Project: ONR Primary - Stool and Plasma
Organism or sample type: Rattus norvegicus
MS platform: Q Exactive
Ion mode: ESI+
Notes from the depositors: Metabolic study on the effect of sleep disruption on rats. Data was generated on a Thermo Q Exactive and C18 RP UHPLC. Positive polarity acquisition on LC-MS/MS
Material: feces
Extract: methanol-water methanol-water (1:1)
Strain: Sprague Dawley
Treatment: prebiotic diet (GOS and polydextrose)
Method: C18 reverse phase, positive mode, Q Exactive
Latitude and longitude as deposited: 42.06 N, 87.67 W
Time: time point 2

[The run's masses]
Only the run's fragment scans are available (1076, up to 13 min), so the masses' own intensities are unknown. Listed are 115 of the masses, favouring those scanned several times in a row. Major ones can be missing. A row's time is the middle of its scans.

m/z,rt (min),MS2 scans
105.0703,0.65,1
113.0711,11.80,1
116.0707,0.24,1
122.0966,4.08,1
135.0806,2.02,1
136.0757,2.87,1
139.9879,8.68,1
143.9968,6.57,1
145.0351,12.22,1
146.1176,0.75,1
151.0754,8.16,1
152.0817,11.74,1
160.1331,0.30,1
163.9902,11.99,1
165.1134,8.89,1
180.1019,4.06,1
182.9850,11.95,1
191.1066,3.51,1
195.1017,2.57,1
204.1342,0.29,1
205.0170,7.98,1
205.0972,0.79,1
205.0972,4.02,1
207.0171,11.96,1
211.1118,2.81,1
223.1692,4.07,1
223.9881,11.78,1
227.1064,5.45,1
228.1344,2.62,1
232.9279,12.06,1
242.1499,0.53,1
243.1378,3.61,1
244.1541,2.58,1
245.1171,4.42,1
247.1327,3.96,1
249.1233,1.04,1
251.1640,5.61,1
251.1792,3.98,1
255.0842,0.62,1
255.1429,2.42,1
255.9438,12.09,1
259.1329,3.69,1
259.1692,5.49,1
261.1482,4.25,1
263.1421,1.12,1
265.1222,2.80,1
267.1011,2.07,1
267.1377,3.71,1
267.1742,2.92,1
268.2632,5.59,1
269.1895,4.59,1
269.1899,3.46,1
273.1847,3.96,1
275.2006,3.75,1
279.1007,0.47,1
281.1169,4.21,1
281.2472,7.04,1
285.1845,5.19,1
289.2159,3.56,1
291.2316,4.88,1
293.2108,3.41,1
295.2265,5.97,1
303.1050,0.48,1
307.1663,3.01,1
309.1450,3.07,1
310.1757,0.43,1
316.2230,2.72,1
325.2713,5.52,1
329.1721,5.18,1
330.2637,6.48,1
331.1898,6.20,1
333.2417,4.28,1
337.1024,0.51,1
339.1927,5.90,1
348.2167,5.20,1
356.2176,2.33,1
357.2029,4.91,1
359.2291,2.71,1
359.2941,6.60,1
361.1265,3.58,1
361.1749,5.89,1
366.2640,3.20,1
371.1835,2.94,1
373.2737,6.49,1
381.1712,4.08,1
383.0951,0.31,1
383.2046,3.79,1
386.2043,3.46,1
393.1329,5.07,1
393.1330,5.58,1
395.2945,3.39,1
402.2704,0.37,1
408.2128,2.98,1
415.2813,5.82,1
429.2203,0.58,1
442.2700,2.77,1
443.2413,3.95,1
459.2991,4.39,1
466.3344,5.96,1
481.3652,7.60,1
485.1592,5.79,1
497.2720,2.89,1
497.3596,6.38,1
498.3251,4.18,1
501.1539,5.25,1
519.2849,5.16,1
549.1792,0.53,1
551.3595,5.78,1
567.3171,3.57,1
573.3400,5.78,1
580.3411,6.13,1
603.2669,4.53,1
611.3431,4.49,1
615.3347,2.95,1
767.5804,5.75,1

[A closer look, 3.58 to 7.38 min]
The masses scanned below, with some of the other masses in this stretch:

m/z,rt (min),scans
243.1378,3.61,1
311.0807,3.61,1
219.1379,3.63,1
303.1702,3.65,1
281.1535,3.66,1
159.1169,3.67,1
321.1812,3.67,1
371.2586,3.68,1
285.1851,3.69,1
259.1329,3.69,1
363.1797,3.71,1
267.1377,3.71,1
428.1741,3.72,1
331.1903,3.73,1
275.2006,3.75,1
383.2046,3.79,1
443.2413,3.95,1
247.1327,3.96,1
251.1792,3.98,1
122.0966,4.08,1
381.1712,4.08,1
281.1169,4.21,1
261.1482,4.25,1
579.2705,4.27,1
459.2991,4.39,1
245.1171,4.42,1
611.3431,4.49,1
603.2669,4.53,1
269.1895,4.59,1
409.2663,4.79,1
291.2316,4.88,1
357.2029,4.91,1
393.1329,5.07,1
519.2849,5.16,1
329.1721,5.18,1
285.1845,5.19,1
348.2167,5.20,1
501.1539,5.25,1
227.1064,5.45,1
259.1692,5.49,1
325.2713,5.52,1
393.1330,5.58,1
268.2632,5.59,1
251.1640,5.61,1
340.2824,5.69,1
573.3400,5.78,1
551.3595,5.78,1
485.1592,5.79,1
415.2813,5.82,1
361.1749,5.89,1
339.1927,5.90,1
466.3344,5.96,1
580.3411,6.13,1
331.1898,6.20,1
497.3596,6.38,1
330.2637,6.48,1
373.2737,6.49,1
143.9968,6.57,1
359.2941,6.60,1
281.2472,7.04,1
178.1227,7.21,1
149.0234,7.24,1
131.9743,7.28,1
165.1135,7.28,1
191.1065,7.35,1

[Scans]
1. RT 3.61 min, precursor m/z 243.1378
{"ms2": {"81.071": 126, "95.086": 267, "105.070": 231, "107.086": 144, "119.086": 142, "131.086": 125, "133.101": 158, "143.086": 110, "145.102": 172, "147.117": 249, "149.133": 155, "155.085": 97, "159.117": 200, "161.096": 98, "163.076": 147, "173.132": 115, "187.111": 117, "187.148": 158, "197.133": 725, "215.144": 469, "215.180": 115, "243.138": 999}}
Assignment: Ion formula C16H19O2+; adduct and structure open. Confidence 0.99.
Fragment ions:
  81.071 C6H9+ (C10H10O2 lost)
  95.086 C7H11+ (C9H8O2 lost)
  105.070 C8H9+ (C8H10O2 lost)
  107.086 C8H11+ (C8H8O2 lost)
  119.086 C9H11+ (C7H8O2 lost)
  131.086 C10H11+ (C6H8O2 lost)
  133.101 C10H13+ (C6H6O2 lost)
  143.086 C11H11+ (C5H8O2 lost)
  145.102 C11H13+ (C5H6O2 lost)
  147.117 C11H15+ (C5H4O2 lost)
  155.085 C12H11+ (C4H8O2 lost)
  159.117 C12H15+ (C4H4O2 lost)
  161.096 C11H13O+ (C5H6O lost)
  163.076 C10H11O2+ (C6H8 lost)
  173.132 C13H17+ (C3H2O2 lost)
  187.111 C13H15O+ (C3H4O lost)
  187.148 C14H19+ (C2O2 lost)
  197.133 C15H17+ (CH2O2 lost)
  215.144 C15H19O+ (CO lost)
  243.138 precursor

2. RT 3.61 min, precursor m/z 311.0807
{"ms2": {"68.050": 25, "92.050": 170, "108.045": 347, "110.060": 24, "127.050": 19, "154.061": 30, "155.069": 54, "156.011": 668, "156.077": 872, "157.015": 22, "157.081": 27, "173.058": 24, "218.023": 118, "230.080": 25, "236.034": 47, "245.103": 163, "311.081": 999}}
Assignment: Sulfadimethoxine, C12H14N4O4S, [M+H]+, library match (level 2). SMILES COc1cc(NS(=O)(=O)c2ccc(N)cc2)nc(OC)n1 The spectrum does not separate it from Sulfadoxine (COc1ncnc(NS(=O)(=O)c2ccc(N)cc2)c1OC). (Benzenoids / Benzene and substituted derivatives).
Fragment ions:
  92.050 C6H6N+
  108.045 C6H6NO+
  110.060 C6H8NO+
  127.050 C5H7N2O2+ (C7H8N2O2S lost)
  154.061 C6H8N3O2+ (C6H7NO2S lost)
  156.011 C6H6NO2S+ (C6H9N3O2 lost)
  156.077 C6H10N3O2+ (C6H5NO2S lost)
  218.023 C6H8N3O4S+ (C6H7N lost)
  245.103 C12H13N4O2+ (H2O2S lost)
  311.081 precursor

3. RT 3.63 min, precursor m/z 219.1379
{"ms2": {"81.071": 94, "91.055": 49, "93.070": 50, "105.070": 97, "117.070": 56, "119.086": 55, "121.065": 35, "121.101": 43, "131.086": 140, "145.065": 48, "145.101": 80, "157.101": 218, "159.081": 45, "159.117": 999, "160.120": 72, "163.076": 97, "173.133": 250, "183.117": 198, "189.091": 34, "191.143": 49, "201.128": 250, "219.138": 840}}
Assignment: Ion formula C14H19O2+; adduct and structure open. Confidence 1.00.
Fragment ions:
  81.071 C6H9+ (C8H10O2 lost)
  91.055 C7H7+ (C7H12O2 lost)
  93.070 C7H9+ (C7H10O2 lost)
  105.070 C8H9+ (C6H10O2 lost)
  117.070 C9H9+ (C5H10O2 lost)
  119.086 C9H11+ (C5H8O2 lost)
  121.101 C9H13+ (C5H6O2 lost)
  131.086 C10H11+ (C4H8O2 lost)
  145.065 C10H9O+ (C4H10O lost)
  145.101 C11H13+ (C3H6O2 lost)
  157.101 C12H13+ (C2H6O2 lost)
  159.081 C11H11O+ (C3H8O lost)
  159.117 C12H15+ (C2H4O2 lost)
  163.076 C10H11O2+ (C4H8 lost)
  173.133 C13H17+ (CH2O2 lost)
  183.117 C14H15+ (2 H2O lost)
  191.143 C13H19O+ (CO lost)
  201.128 C14H17O+ (H2O lost)
  219.138 precursor

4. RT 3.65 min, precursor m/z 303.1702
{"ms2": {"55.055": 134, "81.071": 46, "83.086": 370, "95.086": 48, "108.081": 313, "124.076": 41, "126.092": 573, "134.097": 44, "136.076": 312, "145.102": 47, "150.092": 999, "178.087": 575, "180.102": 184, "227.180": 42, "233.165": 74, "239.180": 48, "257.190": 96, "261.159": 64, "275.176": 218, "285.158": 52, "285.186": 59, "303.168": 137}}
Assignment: Ion formula C17H23N2O3+; adduct and structure open. Confidence 0.99.
Fragment ions:
  55.055 C4H7+
  81.071 C6H9+
  83.086 C6H11+
  95.086 C7H11+
  108.081 C7H10N+ (C10H13NO3 lost)
  124.076 C7H10NO+ (C10H13NO2 lost)
  126.092 C7H12NO+ (C10H11NO2 lost)
  134.097 C9H12N+ (C8H11NO3 lost)
  136.076 C8H10NO+ (C9H13NO2 lost)
  145.102 C11H13+ (C6H10N2O3 lost)
  150.092 C9H12NO+ (C8H11NO2 lost)
  178.087 C10H12NO2+ (C7H11NO lost)
  180.102 C10H14NO2+ (C7H9NO lost)
  233.165 C14H21N2O+ (C3H2O2 lost)
  261.159 C15H21N2O2+ (C2H2O lost)
  275.176 C16H23N2O2+ (CO lost)
  303.168 precursor

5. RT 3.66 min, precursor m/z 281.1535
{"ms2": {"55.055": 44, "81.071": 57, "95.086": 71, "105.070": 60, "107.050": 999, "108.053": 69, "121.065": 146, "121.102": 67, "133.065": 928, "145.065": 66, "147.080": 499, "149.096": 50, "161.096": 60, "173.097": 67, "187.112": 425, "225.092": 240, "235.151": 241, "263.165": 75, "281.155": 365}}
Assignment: Ion formula C19H21O2+; adduct and structure open. Confidence 0.98.
Fragment ions:
  55.055 C4H7+
  81.071 C6H9+
  95.086 C7H11+ (C12H10O2 lost)
  105.070 C8H9+ (C11H12O2 lost)
  107.050 C7H7O+ (C12H14O lost)
  121.065 C8H9O+ (C11H12O lost)
  121.102 C9H13+ (C10H8O2 lost)
  133.065 C9H9O+ (C10H12O lost)
  145.065 C10H9O+ (C9H12O lost)
  147.080 C10H11O+ (C9H10O lost)
  149.096 C10H13O+ (C9H8O lost)
  161.096 C11H13O+ (C8H8O lost)
  173.097 C12H13O+ (C7H8O lost)
  187.112 C13H15O+ (C6H6O lost)
  225.092 C15H13O2+ (C4H8 lost)
  281.155 precursor

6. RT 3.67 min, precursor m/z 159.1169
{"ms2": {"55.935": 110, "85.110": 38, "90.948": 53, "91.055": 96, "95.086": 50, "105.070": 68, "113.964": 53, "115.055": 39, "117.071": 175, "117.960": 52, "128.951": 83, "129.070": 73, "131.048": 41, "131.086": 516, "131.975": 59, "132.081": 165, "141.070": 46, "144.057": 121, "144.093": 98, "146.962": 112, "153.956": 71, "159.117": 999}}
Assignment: Ion formula C12H15+; adduct and structure open. Confidence 1.00.
Ranked candidates for C12H16O [M+H-H2O]+:
  4,6-dimethyl-1,2,3,4-tetrahydronaphthalen-1-ol, Cc1ccc2c(c1)C(C)CCC2O (0.09)
  1,6-dimethyl-3,4-dihydro-2H-naphthalen-1-ol, Cc1ccc2c(c1)CCCC2(C)O (0.09)
  4,5-dimethyl-1,2,3,4-tetrahydronaphthalen-1-ol, Cc1cccc2c1C(C)CCC2O (0.05)
  2,2,5-trimethyl-1,3-dihydroinden-1-ol, Cc1ccc2c(c1)CC(C)(C)C2O (0.03)
  not listed (0.74)
Fragment ions:
  91.055 C7H7+ (C5H8 lost)
  95.086 C7H11+ (C5H4 lost)
  105.070 C8H9+ (C4H6 lost)
  115.055 C9H7+ (C3H8 lost)
  117.071 C9H9+ (C3H6 lost)
  129.070 C10H9+ (C2H6 lost)
  131.086 C10H11+ (C2H4 lost)
  144.093 C11H12+•
  159.117 precursor

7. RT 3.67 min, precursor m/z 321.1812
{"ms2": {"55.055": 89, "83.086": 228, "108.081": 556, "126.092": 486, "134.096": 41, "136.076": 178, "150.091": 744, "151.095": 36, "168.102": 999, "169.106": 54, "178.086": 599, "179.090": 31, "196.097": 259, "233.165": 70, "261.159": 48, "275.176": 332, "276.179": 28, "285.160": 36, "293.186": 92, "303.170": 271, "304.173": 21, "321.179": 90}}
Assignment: Likely formula C17H24N2O4 ([M+H]+, ion C17H25N2O4+). Confidence 0.92.
Fragment ions:
  55.055 C4H7+
  83.086 C6H11+
  108.081 C7H10N+
  126.092 C7H12NO+ (C10H13NO3 lost)
  134.096 C9H12N+ (C8H13NO4 lost)
  136.076 C8H10NO+ (C9H15NO3 lost)
  150.091 C9H12NO+ (C8H13NO3 lost)
  168.102 C9H14NO2+ (C8H11NO2 lost)
  178.086 C10H12NO2+ (C7H13NO2 lost)
  196.097 C10H14NO3+ (C7H11NO lost)
  233.165 C14H21N2O+ (C3H4O3 lost)
  261.159 C15H21N2O2+ (C2H4O2 lost)
  275.176 C16H23N2O2+ (CH2O2 lost)
  293.186 C16H25N2O3+ (CO lost)
  303.170 C17H23N2O3+ (H2O lost)
  321.179 precursor

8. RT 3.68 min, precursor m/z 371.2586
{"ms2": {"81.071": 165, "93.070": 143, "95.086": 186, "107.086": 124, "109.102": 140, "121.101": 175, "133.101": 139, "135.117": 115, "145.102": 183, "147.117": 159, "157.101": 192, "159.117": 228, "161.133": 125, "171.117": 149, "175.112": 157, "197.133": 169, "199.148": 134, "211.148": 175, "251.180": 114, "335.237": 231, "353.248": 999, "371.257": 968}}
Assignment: Ion formula C24H35O3+; adduct and structure open. Confidence 1.00. Likely class: Steroids and steroid derivatives.
Fragment ions:
  81.071 C6H9+
  93.070 C7H9+
  95.086 C7H11+
  107.086 C8H11+
  109.102 C8H13+
  121.101 C9H13+
  133.101 C10H13+
  135.117 C10H15+
  145.102 C11H13+
  147.117 C11H15+
  157.101 C12H13+
  159.117 C12H15+
  161.133 C12H17+
  171.117 C13H15+
  175.112 C12H15O+ (C12H20O2 lost)
  197.133 C15H17+ (C9H18O3 lost)
  199.148 C15H19+ (C9H16O3 lost)
  211.148 C16H19+ (C8H16O3 lost)
  251.180 C19H23+ (C5H12O3 lost)
  335.237 C24H31O+ (2 H2O lost)
  353.248 C24H33O2+ (H2O lost)
  371.257 precursor

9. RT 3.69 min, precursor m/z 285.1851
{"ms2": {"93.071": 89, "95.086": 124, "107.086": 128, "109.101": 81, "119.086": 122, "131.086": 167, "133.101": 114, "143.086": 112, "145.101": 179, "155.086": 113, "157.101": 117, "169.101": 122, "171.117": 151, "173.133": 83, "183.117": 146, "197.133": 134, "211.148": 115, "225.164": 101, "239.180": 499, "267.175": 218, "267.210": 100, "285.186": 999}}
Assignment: Ion formula C19H25O2+; adduct and structure open. Confidence 1.00.
Fragment ions:
  93.071 C7H9+ (C12H16O2 lost)
  95.086 C7H11+ (C12H14O2 lost)
  107.086 C8H11+ (C11H14O2 lost)
  109.101 C8H13+ (C11H12O2 lost)
  119.086 C9H11+ (C10H14O2 lost)
  131.086 C10H11+ (C9H14O2 lost)
  133.101 C10H13+ (C9H12O2 lost)
  143.086 C11H11+ (C8H14O2 lost)
  145.101 C11H13+ (C8H12O2 lost)
  155.086 C12H11+ (C7H14O2 lost)
  157.101 C12H13+ (C7H12O2 lost)
  169.101 C13H13+ (C6H12O2 lost)
  171.117 C13H15+ (C6H10O2 lost)
  173.133 C13H17+ (C6H8O2 lost)
  183.117 C14H15+ (C5H10O2 lost)
  197.133 C15H17+ (C4H8O2 lost)
  211.148 C16H19+ (C3H6O2 lost)
  225.164 C17H21+ (C2H4O2 lost)
  239.180 C18H23+ (CH2O2 lost)
  267.175 C19H23O+ (H2O lost)
  285.186 precursor

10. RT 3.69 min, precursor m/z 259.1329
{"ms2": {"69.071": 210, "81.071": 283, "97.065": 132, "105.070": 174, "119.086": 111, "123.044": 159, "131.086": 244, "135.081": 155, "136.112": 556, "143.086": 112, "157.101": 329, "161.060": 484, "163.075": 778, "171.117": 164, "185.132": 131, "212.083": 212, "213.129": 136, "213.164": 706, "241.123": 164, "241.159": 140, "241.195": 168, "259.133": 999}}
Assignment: Ion formula C16H19O3+; adduct and structure open. Confidence 0.98.
Fragment ions:
  69.071 C5H9+ (C11H10O3 lost)
  81.071 C6H9+ (C10H10O3 lost)
  97.065 C6H9O+ (C10H10O2 lost)
  105.070 C8H9+ (C8H10O3 lost)
  119.086 C9H11+ (C7H8O3 lost)
  123.044 C7H7O2+ (C9H12O lost)
  131.086 C10H11+ (C6H8O3 lost)
  135.081 C9H11O+ (C7H8O2 lost)
  143.086 C11H11+ (C5H8O3 lost)
  157.101 C12H13+ (C4H6O3 lost)
  161.060 C10H9O2+ (C6H10O lost)
  163.075 C10H11O2+ (C6H8O lost)
  171.117 C13H15+ (C3H4O3 lost)
  185.132 C14H17+ (C2H2O3 lost)
  212.083 C14H12O2+•
  241.123 C16H17O2+ (H2O lost)
  259.133 precursor

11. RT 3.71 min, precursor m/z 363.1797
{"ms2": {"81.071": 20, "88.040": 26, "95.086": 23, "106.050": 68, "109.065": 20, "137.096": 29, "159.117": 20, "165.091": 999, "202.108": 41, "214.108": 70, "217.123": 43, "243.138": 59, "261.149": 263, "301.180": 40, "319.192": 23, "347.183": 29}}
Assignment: Likely formula C20H26O6 ([M+H]+, ion C20H27O6+). Confidence 0.82.
Fragment ions:
  165.091 C10H13O2+ (C10H14O4 lost)
  217.123 C14H17O2+ (C6H10O4 lost)
  243.138 C16H19O2+ (C4H8O4 lost)
  261.149 C16H21O3+ (C4H6O3 lost)
  301.180 C19H25O3+ (CH2O3 lost)

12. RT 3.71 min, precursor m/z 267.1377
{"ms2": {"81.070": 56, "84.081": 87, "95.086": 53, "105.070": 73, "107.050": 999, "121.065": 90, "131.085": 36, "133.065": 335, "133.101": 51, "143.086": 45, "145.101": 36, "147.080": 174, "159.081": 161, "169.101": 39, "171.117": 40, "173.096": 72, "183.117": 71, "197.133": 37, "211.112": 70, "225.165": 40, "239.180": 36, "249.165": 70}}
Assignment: Ion formula C18H19O2+; adduct and structure open. Confidence 1.00.
Fragment ions:
  81.070 C6H9+ (C12H10O2 lost)
  95.086 C7H11+ (C11H8O2 lost)
  105.070 C8H9+ (C10H10O2 lost)
  107.050 C7H7O+ (C11H12O lost)
  121.065 C8H9O+ (C10H10O lost)
  133.065 C9H9O+ (C9H10O lost)
  133.101 C10H13+ (C8H6O2 lost)
  143.086 C11H11+ (C7H8O2 lost)
  147.080 C10H11O+ (C8H8O lost)
  159.081 C11H11O+ (C7H8O lost)
  173.096 C12H13O+ (C6H6O lost)
  183.117 C14H15+ (C4H4O2 lost)
  211.112 C15H15O+ (C3H4O lost)

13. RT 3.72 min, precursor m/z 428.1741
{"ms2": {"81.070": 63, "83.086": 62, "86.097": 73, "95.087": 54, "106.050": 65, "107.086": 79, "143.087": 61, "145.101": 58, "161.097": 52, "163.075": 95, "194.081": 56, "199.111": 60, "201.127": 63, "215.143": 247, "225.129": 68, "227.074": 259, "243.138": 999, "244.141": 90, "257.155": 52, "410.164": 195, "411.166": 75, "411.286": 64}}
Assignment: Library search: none. Formula: undetermined. Mass differences fit H2O to 410.164. Low-mass fragments fit 145.101 C11H13+, 107.086 C8H11+, 106.050 C3H8NO3+, 86.097 C5H12N+, 83.086 C6H11+, 81.070 C6H9+.

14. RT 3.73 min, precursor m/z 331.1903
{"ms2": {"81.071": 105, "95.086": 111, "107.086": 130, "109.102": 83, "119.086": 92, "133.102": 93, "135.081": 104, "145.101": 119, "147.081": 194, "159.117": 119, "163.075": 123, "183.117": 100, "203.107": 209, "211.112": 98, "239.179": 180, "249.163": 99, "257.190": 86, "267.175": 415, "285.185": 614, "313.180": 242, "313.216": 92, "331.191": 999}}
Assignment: Ion formula C20H27O4+; adduct and structure open. Confidence 1.00.
Fragment ions:
  81.071 C6H9+
  95.086 C7H11+
  107.086 C8H11+
  109.102 C8H13+
  119.086 C9H11+
  133.102 C10H13+ (C10H14O4 lost)
  135.081 C9H11O+ (C11H16O3 lost)
  145.101 C11H13+ (C9H14O4 lost)
  147.081 C10H11O+ (C10H16O3 lost)
  159.117 C12H15+ (C8H12O4 lost)
  163.075 C10H11O2+ (C10H16O2 lost)
  183.117 C14H15+ (C6H12O4 lost)
  203.107 C13H15O2+ (C7H12O2 lost)
  211.112 C15H15O+ (C5H12O3 lost)
  239.179 C18H23+ (C2H4O4 lost)
  257.190 C18H25O+ (C2H2O3 lost)
  267.175 C19H23O+ (CH2O2 + H2O lost)
  285.185 C19H25O2+ (CH2O2 lost)
  313.180 C20H25O3+ (H2O lost)
  331.191 precursor

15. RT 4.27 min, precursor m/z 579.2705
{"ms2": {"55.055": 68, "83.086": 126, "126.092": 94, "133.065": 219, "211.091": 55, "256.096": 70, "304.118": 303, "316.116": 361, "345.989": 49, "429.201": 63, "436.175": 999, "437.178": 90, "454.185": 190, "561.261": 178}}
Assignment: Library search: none. Formula: undetermined. Mass differences fit H2O to 561.261. Low-mass fragments fit 126.092 C7H12NO+, 83.086 C6H11+.

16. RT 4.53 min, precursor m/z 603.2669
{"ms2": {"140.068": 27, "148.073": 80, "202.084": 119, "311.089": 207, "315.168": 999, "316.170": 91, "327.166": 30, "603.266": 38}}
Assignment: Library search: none. Tentative formulas, best first: C32H40N2NaO8+ 0.09.

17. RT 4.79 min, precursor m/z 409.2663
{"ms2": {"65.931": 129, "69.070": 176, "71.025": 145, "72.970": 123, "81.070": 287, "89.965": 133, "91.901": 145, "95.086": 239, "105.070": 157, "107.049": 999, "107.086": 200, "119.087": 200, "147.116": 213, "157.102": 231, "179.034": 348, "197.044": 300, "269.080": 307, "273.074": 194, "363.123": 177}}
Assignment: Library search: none. Formula: undetermined. Low-mass fragments fit 107.086 C8H11+, 107.049 C7H7O+, 105.070 C8H9+, 95.086 C7H11+, 81.070 C6H9+, 69.070 C5H9+.

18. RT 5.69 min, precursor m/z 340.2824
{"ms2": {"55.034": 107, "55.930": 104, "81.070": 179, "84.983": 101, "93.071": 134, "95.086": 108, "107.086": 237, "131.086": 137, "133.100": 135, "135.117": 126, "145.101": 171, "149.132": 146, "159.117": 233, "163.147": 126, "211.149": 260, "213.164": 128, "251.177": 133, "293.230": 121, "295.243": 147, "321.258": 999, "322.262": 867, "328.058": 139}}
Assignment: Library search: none. Formula: undetermined. Low-mass fragments fit 135.117 C10H15+, 107.086 C8H11+, 95.086 C7H11+, 81.070 C6H9+.

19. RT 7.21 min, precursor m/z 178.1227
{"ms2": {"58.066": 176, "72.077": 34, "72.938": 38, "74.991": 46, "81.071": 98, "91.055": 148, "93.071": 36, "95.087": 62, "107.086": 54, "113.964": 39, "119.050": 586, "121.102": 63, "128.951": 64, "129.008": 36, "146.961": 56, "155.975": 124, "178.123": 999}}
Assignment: Likely formula C11H16NO ([M]+, ion C11H16NO+). Confidence 0.86.
Ranked candidates for C11H16NO [M]+:
  (2-formylphenyl)methyl-trimethylazanium, C[N+](C)(C)Cc1ccccc1C=O (0.35)
  trimethyl(phenacyl)azanium, C[N+](C)(C)CC(=O)c1ccccc1 (0.14)
  (3-formylphenyl)methyl-trimethylazanium, C[N+](C)(C)Cc1cccc(C=O)c1 (0.12)
  (4-formylphenyl)methyl-trimethylazanium, C[N+](C)(C)Cc1ccc(C=O)cc1 (0.10)
  not listed (0.29)
Fragment ions:
  58.066 C3H8N+ (C8H8O lost)
  81.071 C6H9+ (C5H7NO lost)
  91.055 C7H7+ (C4H9NO lost)
  93.071 C7H9+ (C4H7NO lost)
  95.087 C7H11+ (C4H5NO lost)
  107.086 C8H11+ (C3H5NO lost)
  119.050 C8H7O+ (C3H9N lost)
  121.102 C9H13+ (C2H3NO lost)
  178.123 precursor

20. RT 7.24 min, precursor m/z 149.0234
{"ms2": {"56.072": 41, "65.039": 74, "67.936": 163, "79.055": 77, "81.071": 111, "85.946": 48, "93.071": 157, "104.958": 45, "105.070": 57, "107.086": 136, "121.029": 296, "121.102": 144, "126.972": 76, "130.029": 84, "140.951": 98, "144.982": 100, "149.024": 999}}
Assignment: Tentative composition C8H5O3+.

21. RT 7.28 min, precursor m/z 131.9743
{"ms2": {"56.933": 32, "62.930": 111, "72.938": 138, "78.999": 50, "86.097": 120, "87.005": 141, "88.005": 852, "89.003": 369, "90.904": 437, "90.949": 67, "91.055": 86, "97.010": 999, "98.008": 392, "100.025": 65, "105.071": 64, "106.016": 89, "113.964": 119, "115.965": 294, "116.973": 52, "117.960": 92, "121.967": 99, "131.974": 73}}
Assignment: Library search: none. Formula: undetermined. Mass differences fit H2O to 113.964.

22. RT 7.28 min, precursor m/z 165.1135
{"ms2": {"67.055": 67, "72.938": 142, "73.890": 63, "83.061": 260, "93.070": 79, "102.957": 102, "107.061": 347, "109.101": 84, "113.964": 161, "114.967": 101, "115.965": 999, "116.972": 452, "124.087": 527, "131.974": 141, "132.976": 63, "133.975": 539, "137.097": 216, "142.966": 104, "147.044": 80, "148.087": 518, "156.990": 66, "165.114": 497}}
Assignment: Tentative composition C8H13N4+.

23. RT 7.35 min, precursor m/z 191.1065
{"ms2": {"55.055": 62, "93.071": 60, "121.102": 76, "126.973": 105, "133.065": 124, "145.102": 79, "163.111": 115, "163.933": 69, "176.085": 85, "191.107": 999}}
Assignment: Likely formula C12H14O2 ([M+H]+, ion C12H15O2+). Confidence 0.86.
Ranked candidates for C12H14O2 [M+H]+:
  Ligustilide, CCCC=C1OC(=O)C2=C1CCC=C2 (0.42)
  Precocene I, COc1ccc2c(c1)OC(C)(C)C=C2 (0.16)
  2,3-dimethyl-5,8-dihydronaphthalene-1,4-diol, Cc1c(C)c(O)c2c(c1O)CC=CC2 (0.08)
  not listed (0.34)
Fragment ions:
  55.055 C4H7+ (C8H8O2 lost)
  93.071 C7H9+ (C5H6O2 lost)
  121.102 C9H13+ (C3H2O2 lost)
  133.065 C9H9O+ (C3H6O lost)
  145.102 C11H13+ (CH2O2 lost)
  163.111 C11H15O+ (CO lost)
  191.107 precursor

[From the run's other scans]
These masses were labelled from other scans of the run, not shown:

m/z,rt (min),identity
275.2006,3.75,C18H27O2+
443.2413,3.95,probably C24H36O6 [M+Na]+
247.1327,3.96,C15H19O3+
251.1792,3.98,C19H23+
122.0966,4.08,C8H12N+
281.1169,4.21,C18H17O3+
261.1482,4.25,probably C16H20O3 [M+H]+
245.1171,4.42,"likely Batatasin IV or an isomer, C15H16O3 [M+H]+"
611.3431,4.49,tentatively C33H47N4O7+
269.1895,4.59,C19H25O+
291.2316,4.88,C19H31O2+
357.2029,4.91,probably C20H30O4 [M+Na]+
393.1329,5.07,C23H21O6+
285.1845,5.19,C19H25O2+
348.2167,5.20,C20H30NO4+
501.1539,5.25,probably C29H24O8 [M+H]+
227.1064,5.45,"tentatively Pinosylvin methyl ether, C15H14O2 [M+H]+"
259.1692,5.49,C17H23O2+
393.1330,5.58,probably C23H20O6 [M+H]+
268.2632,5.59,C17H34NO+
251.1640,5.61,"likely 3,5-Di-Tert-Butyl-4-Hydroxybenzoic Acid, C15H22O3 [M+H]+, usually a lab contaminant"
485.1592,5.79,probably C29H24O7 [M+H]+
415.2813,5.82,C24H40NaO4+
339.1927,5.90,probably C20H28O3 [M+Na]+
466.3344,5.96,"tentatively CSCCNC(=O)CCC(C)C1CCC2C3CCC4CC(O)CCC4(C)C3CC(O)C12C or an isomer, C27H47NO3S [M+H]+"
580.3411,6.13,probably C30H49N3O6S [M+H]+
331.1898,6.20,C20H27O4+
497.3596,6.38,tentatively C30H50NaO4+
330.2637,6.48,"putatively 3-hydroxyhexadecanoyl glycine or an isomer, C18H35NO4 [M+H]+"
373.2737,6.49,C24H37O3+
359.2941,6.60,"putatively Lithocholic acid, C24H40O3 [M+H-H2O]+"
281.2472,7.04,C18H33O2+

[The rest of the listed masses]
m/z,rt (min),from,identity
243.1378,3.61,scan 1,C16H19O2+
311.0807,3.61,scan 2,"putatively Sulfadimethoxine or an isomer, C12H14N4O4S [M+H]+, often an added standard"
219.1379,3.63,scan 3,C14H19O2+
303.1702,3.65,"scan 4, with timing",probably [M+H-H2O]+ of the molecule that gives 321.1812 (C17H24N2O4)
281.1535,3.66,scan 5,C19H21O2+
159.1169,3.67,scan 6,C12H15+
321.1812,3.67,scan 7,probably C17H24N2O4 [M+H]+
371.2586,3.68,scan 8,C24H35O3+
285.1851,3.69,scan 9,C19H25O2+
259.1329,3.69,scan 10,C16H19O3+
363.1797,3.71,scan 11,probably C20H26O6 [M+H]+
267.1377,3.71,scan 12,C18H19O2+
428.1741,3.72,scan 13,unlabelled
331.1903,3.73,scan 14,C20H27O4+
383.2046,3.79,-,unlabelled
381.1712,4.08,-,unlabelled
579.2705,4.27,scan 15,unlabelled
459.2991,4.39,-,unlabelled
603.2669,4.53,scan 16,unlabelled
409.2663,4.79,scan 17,unlabelled
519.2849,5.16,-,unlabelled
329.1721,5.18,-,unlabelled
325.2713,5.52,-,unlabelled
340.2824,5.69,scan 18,unlabelled
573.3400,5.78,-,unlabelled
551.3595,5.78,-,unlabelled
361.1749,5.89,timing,probably [M+2Na-H]+ of the molecule that gives 339.1927 (C20H28O3)
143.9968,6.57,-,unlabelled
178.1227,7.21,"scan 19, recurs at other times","probably C11H16NO [M]+ (perhaps background, or a peak's tail)"
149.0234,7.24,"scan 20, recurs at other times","tentatively C8H5O3+ (perhaps background, or a peak's tail)"
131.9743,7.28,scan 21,unlabelled
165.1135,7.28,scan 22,tentatively C8H13N4+
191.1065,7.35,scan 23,probably C12H14O2 [M+H]+

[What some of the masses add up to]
- At 3.67 min, 2 masses probably come from one molecule, C17H24N2O4: 321.1812 [M+H]+ and 303.1702 [M+H-H2O]+.
- At 5.90 min, 2 masses probably come from one molecule, C20H28O3: 339.1927 [M+Na]+ and 361.1749 [M+2Na-H]+.